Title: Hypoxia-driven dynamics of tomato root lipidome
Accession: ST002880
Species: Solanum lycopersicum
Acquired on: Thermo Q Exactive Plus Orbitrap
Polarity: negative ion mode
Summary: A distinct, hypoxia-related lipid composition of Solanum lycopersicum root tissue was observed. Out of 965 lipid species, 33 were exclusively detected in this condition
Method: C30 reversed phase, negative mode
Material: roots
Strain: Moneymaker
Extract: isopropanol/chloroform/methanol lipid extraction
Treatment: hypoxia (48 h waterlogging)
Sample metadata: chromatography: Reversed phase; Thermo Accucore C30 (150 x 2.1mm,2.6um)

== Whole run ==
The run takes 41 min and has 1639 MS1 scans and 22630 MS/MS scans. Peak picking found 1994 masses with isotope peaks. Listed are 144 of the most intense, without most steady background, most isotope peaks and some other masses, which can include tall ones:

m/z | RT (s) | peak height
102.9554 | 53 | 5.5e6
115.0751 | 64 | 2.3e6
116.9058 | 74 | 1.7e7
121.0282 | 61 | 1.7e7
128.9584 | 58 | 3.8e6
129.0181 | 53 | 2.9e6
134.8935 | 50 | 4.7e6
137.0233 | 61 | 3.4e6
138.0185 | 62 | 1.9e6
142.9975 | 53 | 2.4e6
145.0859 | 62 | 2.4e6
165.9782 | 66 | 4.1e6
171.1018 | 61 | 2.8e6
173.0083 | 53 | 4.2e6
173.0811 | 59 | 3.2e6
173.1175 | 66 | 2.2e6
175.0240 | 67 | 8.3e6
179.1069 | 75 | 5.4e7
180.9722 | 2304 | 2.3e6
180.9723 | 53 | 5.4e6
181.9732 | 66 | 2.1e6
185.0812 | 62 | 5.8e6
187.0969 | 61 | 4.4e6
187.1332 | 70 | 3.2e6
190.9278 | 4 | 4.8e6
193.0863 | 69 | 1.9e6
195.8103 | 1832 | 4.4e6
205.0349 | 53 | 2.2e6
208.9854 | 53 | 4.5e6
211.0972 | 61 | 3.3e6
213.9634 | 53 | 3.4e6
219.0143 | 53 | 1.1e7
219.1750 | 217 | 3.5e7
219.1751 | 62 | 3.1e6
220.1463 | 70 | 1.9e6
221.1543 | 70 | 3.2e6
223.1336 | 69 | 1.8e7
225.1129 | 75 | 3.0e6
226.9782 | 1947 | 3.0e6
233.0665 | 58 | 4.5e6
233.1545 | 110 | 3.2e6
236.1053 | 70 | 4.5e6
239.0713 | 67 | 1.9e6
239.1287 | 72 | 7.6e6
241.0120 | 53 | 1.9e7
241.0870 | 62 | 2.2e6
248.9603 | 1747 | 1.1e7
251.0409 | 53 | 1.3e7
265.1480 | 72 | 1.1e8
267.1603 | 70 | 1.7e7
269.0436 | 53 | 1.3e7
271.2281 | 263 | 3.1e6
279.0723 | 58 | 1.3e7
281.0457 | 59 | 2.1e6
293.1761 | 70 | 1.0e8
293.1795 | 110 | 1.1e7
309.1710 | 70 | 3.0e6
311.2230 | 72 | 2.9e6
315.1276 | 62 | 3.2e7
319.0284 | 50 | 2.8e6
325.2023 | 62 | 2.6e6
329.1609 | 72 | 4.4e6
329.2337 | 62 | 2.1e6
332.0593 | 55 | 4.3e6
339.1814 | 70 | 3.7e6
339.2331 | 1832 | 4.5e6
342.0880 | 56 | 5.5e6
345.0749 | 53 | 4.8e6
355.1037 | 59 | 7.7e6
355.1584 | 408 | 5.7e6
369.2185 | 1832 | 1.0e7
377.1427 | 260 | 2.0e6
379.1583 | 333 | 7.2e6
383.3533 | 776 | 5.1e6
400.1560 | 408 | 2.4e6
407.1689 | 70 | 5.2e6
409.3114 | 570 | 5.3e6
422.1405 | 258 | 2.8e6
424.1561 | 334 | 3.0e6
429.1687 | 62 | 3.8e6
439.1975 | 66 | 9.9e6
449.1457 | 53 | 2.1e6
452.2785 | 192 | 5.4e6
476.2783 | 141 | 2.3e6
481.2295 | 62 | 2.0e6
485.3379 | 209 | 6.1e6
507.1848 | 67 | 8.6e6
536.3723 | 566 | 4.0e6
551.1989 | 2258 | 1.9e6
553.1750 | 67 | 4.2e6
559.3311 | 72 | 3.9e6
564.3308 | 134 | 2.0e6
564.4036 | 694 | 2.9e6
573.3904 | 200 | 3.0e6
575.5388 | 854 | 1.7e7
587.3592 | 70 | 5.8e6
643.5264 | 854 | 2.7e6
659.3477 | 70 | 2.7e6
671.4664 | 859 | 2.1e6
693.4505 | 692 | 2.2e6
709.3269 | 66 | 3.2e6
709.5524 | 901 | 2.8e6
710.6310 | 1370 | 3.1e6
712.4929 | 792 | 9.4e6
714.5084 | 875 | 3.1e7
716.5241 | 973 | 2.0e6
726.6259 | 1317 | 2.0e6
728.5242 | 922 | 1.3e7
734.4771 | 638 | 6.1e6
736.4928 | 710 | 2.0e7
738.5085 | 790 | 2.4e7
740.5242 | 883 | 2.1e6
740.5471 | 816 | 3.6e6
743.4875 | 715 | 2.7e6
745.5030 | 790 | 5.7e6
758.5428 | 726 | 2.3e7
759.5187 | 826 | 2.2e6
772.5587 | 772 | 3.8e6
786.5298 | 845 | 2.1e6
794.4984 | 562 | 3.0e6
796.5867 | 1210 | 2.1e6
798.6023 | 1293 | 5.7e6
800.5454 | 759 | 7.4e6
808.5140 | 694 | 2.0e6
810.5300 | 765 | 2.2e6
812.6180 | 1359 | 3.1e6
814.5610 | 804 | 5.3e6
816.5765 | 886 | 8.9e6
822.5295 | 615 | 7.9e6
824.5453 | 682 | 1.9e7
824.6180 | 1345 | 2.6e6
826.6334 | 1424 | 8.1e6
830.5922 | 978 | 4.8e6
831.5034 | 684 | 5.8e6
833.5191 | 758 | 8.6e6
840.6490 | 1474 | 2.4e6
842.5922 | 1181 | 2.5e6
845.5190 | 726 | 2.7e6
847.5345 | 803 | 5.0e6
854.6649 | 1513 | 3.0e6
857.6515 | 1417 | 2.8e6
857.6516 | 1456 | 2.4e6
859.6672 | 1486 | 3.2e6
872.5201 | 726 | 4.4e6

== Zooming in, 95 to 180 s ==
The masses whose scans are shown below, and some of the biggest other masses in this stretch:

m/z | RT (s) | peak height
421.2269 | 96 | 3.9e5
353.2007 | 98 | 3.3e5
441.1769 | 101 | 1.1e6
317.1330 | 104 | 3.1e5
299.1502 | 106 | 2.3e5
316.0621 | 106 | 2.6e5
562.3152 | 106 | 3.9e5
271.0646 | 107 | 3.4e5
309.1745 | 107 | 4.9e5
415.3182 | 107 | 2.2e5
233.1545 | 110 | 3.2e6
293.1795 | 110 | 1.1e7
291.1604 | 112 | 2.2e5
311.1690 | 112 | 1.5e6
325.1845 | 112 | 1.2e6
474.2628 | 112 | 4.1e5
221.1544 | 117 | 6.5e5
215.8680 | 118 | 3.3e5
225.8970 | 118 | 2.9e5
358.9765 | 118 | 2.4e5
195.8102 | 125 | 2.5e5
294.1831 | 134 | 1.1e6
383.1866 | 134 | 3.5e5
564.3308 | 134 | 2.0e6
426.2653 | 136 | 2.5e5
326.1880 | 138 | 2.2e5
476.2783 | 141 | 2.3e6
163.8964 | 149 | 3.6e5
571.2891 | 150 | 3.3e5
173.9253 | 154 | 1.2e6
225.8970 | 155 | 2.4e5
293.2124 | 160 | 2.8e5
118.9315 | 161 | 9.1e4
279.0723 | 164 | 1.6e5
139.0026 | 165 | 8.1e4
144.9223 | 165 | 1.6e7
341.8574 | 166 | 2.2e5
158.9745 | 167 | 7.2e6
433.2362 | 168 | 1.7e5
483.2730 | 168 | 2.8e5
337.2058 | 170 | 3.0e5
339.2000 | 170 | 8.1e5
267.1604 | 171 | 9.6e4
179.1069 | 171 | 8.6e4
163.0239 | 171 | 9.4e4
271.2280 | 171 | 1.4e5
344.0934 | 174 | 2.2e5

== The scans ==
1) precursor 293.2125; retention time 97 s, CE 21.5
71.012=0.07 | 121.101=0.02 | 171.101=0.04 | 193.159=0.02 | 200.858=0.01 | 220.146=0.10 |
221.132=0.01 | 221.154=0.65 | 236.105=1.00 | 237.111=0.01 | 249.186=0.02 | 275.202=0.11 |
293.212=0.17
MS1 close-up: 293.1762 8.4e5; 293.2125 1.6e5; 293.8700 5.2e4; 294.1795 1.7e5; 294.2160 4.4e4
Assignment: The ion is C18H29O3-. A better scan would help confirm this. The spectrum may be mixed.

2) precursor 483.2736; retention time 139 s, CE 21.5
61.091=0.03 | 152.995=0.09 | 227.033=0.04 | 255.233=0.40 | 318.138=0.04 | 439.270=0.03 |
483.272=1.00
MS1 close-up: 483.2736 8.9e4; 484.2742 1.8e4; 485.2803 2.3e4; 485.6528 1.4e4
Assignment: Fragments are those of a lysophosphatidylglycerol. Mass fits LPG 16:0, C22H45O9P, as [M-H]-. The spectrum gives chain length, not branching or attachment site.
Assigned peaks: 152.995: C3H6O5P-; 227.033: C6H12O7P-; 255.233: C16H31O2-; 483.272: precursor

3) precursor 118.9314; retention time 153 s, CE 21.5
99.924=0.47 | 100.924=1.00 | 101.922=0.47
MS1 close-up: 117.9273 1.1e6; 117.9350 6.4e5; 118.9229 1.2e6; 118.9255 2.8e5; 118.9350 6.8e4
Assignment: Reads as inorganic or metal-containing ion. Confidence 0.80. The spectrum may be mixed.

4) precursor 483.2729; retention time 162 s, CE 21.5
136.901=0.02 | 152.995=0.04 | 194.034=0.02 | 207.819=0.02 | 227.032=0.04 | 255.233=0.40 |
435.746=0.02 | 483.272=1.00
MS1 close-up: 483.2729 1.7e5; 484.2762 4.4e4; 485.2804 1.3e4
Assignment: Fragments are those of a lysophosphatidylglycerol. Mass fits LPG 16:0, C22H45O9P, as [M-H]-. The spectrum gives chain length, not branching or attachment site.
Assigned peaks: 152.995: C3H6O5P-; 255.233: C16H31O2-; 483.272: precursor

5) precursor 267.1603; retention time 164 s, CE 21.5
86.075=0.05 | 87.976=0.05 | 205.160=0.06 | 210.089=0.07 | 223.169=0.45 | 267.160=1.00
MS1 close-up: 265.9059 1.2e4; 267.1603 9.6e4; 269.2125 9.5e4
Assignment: The ion is C15H23O4-. Confidence 0.97.
Assigned peaks: 205.160: C14H21O- (CH2O3 lost); 223.169: C14H23O2- (CO2 lost); 267.160: precursor

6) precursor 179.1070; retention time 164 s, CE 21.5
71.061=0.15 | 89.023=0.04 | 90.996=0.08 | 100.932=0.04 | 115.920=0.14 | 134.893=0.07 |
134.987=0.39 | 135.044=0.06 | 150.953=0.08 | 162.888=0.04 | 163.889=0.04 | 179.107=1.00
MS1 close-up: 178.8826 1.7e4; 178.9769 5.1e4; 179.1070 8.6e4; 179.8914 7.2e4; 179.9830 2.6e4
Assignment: Reads as inorganic or metal-containing ion. Confidence 0.80. The spectrum may be mixed.

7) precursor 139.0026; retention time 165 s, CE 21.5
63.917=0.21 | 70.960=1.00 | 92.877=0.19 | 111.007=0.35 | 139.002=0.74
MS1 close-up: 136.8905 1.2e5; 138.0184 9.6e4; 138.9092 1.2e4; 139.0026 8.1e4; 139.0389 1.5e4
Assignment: Reads as inorganic or metal-containing ion. Confidence 0.65.

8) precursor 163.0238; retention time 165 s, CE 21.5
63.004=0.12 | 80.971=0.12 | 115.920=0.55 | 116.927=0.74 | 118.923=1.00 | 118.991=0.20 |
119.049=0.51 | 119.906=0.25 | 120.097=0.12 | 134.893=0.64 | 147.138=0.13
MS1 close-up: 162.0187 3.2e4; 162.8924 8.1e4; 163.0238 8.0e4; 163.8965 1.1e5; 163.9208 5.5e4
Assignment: Reads as inorganic or metal-containing ion. Confidence 0.80. The spectrum may be mixed.

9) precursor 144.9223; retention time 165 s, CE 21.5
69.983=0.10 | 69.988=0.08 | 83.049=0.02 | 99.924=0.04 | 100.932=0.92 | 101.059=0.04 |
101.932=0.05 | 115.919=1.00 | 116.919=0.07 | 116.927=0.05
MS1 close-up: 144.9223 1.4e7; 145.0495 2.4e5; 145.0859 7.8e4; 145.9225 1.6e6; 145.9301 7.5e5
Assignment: Reads as inorganic or metal-containing ion. Confidence 0.80.

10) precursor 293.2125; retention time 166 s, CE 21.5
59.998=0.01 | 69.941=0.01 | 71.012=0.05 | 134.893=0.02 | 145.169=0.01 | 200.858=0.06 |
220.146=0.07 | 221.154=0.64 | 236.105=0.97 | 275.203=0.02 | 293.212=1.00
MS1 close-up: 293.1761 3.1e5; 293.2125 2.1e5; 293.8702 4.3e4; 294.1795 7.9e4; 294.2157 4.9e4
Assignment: Tentative composition C18H29O3-. The call may need more than this one scan. The spectrum may be mixed.

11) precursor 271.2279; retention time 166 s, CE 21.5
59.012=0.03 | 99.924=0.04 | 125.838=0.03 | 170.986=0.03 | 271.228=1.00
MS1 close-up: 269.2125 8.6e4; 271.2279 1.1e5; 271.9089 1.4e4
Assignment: Tentative composition C16H31O3-.

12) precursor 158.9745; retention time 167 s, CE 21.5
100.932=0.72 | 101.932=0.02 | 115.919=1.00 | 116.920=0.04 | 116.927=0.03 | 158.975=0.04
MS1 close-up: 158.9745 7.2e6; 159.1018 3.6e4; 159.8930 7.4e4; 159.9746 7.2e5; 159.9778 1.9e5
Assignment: Reads as inorganic or metal-containing ion. Confidence 0.80.

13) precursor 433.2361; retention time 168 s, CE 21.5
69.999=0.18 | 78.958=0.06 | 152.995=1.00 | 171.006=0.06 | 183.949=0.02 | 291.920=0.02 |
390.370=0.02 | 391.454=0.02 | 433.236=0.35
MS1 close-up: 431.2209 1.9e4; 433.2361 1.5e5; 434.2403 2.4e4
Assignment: Likely formula C21H39O7P ([M-H]-, ion C21H38O7P-). Confidence 0.97. Likely class: Glycerophospholipids.
Assigned peaks: 152.995: C3H6O5P-; 171.006: C3H8O6P-; 433.236: precursor

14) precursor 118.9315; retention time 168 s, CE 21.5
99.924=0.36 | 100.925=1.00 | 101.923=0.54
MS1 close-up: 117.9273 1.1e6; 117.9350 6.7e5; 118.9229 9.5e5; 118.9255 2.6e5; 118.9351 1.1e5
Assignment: Reads as inorganic or metal-containing ion. Confidence 0.80. The spectrum may be mixed.

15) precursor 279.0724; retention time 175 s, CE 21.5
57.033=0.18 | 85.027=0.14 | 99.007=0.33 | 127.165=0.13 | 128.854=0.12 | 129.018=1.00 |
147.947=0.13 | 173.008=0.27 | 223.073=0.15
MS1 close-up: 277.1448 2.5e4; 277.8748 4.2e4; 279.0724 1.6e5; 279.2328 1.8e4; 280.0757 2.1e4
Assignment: The ion is C10H15O9-.

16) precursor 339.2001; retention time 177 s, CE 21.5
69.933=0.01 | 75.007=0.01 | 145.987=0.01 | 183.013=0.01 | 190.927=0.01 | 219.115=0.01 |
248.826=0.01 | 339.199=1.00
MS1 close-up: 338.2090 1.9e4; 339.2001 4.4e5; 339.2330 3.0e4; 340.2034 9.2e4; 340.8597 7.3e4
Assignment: Tentative composition C19H31O3S-. A better scan would help confirm this.

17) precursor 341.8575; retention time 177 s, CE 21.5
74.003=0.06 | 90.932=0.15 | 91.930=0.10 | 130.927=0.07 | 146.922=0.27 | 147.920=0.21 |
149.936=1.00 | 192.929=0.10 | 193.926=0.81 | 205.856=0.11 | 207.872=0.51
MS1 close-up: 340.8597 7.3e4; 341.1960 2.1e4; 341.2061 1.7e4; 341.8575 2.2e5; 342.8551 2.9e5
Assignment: Reads as inorganic or metal-containing ion. Confidence 0.80.

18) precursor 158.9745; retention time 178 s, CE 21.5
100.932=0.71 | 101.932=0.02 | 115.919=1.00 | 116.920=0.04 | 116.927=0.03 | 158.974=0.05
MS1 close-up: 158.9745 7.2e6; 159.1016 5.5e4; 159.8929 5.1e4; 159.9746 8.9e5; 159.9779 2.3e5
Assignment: Reads as inorganic or metal-containing ion. Confidence 0.80.

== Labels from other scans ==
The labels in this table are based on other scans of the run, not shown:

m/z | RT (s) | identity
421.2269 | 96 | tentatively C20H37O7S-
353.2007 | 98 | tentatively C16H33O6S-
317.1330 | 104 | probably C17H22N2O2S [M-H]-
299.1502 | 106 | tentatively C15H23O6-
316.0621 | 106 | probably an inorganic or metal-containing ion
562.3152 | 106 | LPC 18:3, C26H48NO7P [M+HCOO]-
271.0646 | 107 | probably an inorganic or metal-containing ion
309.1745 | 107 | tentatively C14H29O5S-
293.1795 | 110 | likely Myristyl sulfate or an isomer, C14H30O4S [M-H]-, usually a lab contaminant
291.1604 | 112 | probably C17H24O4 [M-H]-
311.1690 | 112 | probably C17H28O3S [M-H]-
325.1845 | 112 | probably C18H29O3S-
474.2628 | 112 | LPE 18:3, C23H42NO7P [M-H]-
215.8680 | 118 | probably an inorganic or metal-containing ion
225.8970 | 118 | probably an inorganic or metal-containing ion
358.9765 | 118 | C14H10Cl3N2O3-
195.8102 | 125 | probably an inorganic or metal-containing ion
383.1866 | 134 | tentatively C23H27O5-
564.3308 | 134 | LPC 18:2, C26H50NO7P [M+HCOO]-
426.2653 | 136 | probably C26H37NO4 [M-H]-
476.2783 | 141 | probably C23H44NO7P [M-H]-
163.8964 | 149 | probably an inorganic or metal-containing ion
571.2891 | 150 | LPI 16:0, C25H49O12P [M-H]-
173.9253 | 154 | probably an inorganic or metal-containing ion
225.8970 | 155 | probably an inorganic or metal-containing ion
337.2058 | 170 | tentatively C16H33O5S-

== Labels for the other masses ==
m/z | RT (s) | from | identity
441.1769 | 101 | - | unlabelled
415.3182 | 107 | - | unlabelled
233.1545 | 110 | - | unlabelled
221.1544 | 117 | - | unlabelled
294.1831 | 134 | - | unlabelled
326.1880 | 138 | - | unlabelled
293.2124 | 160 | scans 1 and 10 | probably C18H29O3- (the spectrum may be mixed)
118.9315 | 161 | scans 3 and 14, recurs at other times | probably an inorganic or metal-containing ion (perhaps background, or a peak's tail)
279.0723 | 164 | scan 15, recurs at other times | probably C10H15O9- (perhaps background, or a peak's tail)
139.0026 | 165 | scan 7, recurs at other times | probably an inorganic or metal-containing ion (perhaps background, or a peak's tail)
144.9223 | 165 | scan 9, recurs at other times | probably an inorganic or metal-containing ion (perhaps background, or a peak's tail)
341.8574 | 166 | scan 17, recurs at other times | probably an inorganic or metal-containing ion (perhaps background, or a peak's tail)
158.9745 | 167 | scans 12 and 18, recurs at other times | probably an inorganic or metal-containing ion (perhaps background, or a peak's tail)
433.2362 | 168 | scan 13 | probably C21H39O7P [M-H]-
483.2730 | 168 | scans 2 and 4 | LPG 16:0, C22H45O9P [M-H]-
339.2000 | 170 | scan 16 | tentatively C19H31O3S-
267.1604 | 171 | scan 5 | C15H23O4-
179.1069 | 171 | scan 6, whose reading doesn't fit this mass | unlabelled
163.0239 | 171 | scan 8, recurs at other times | probably an inorganic or metal-containing ion (perhaps background, or a peak's tail)
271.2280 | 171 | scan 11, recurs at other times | tentatively C16H31O3- (perhaps background, or a peak's tail)
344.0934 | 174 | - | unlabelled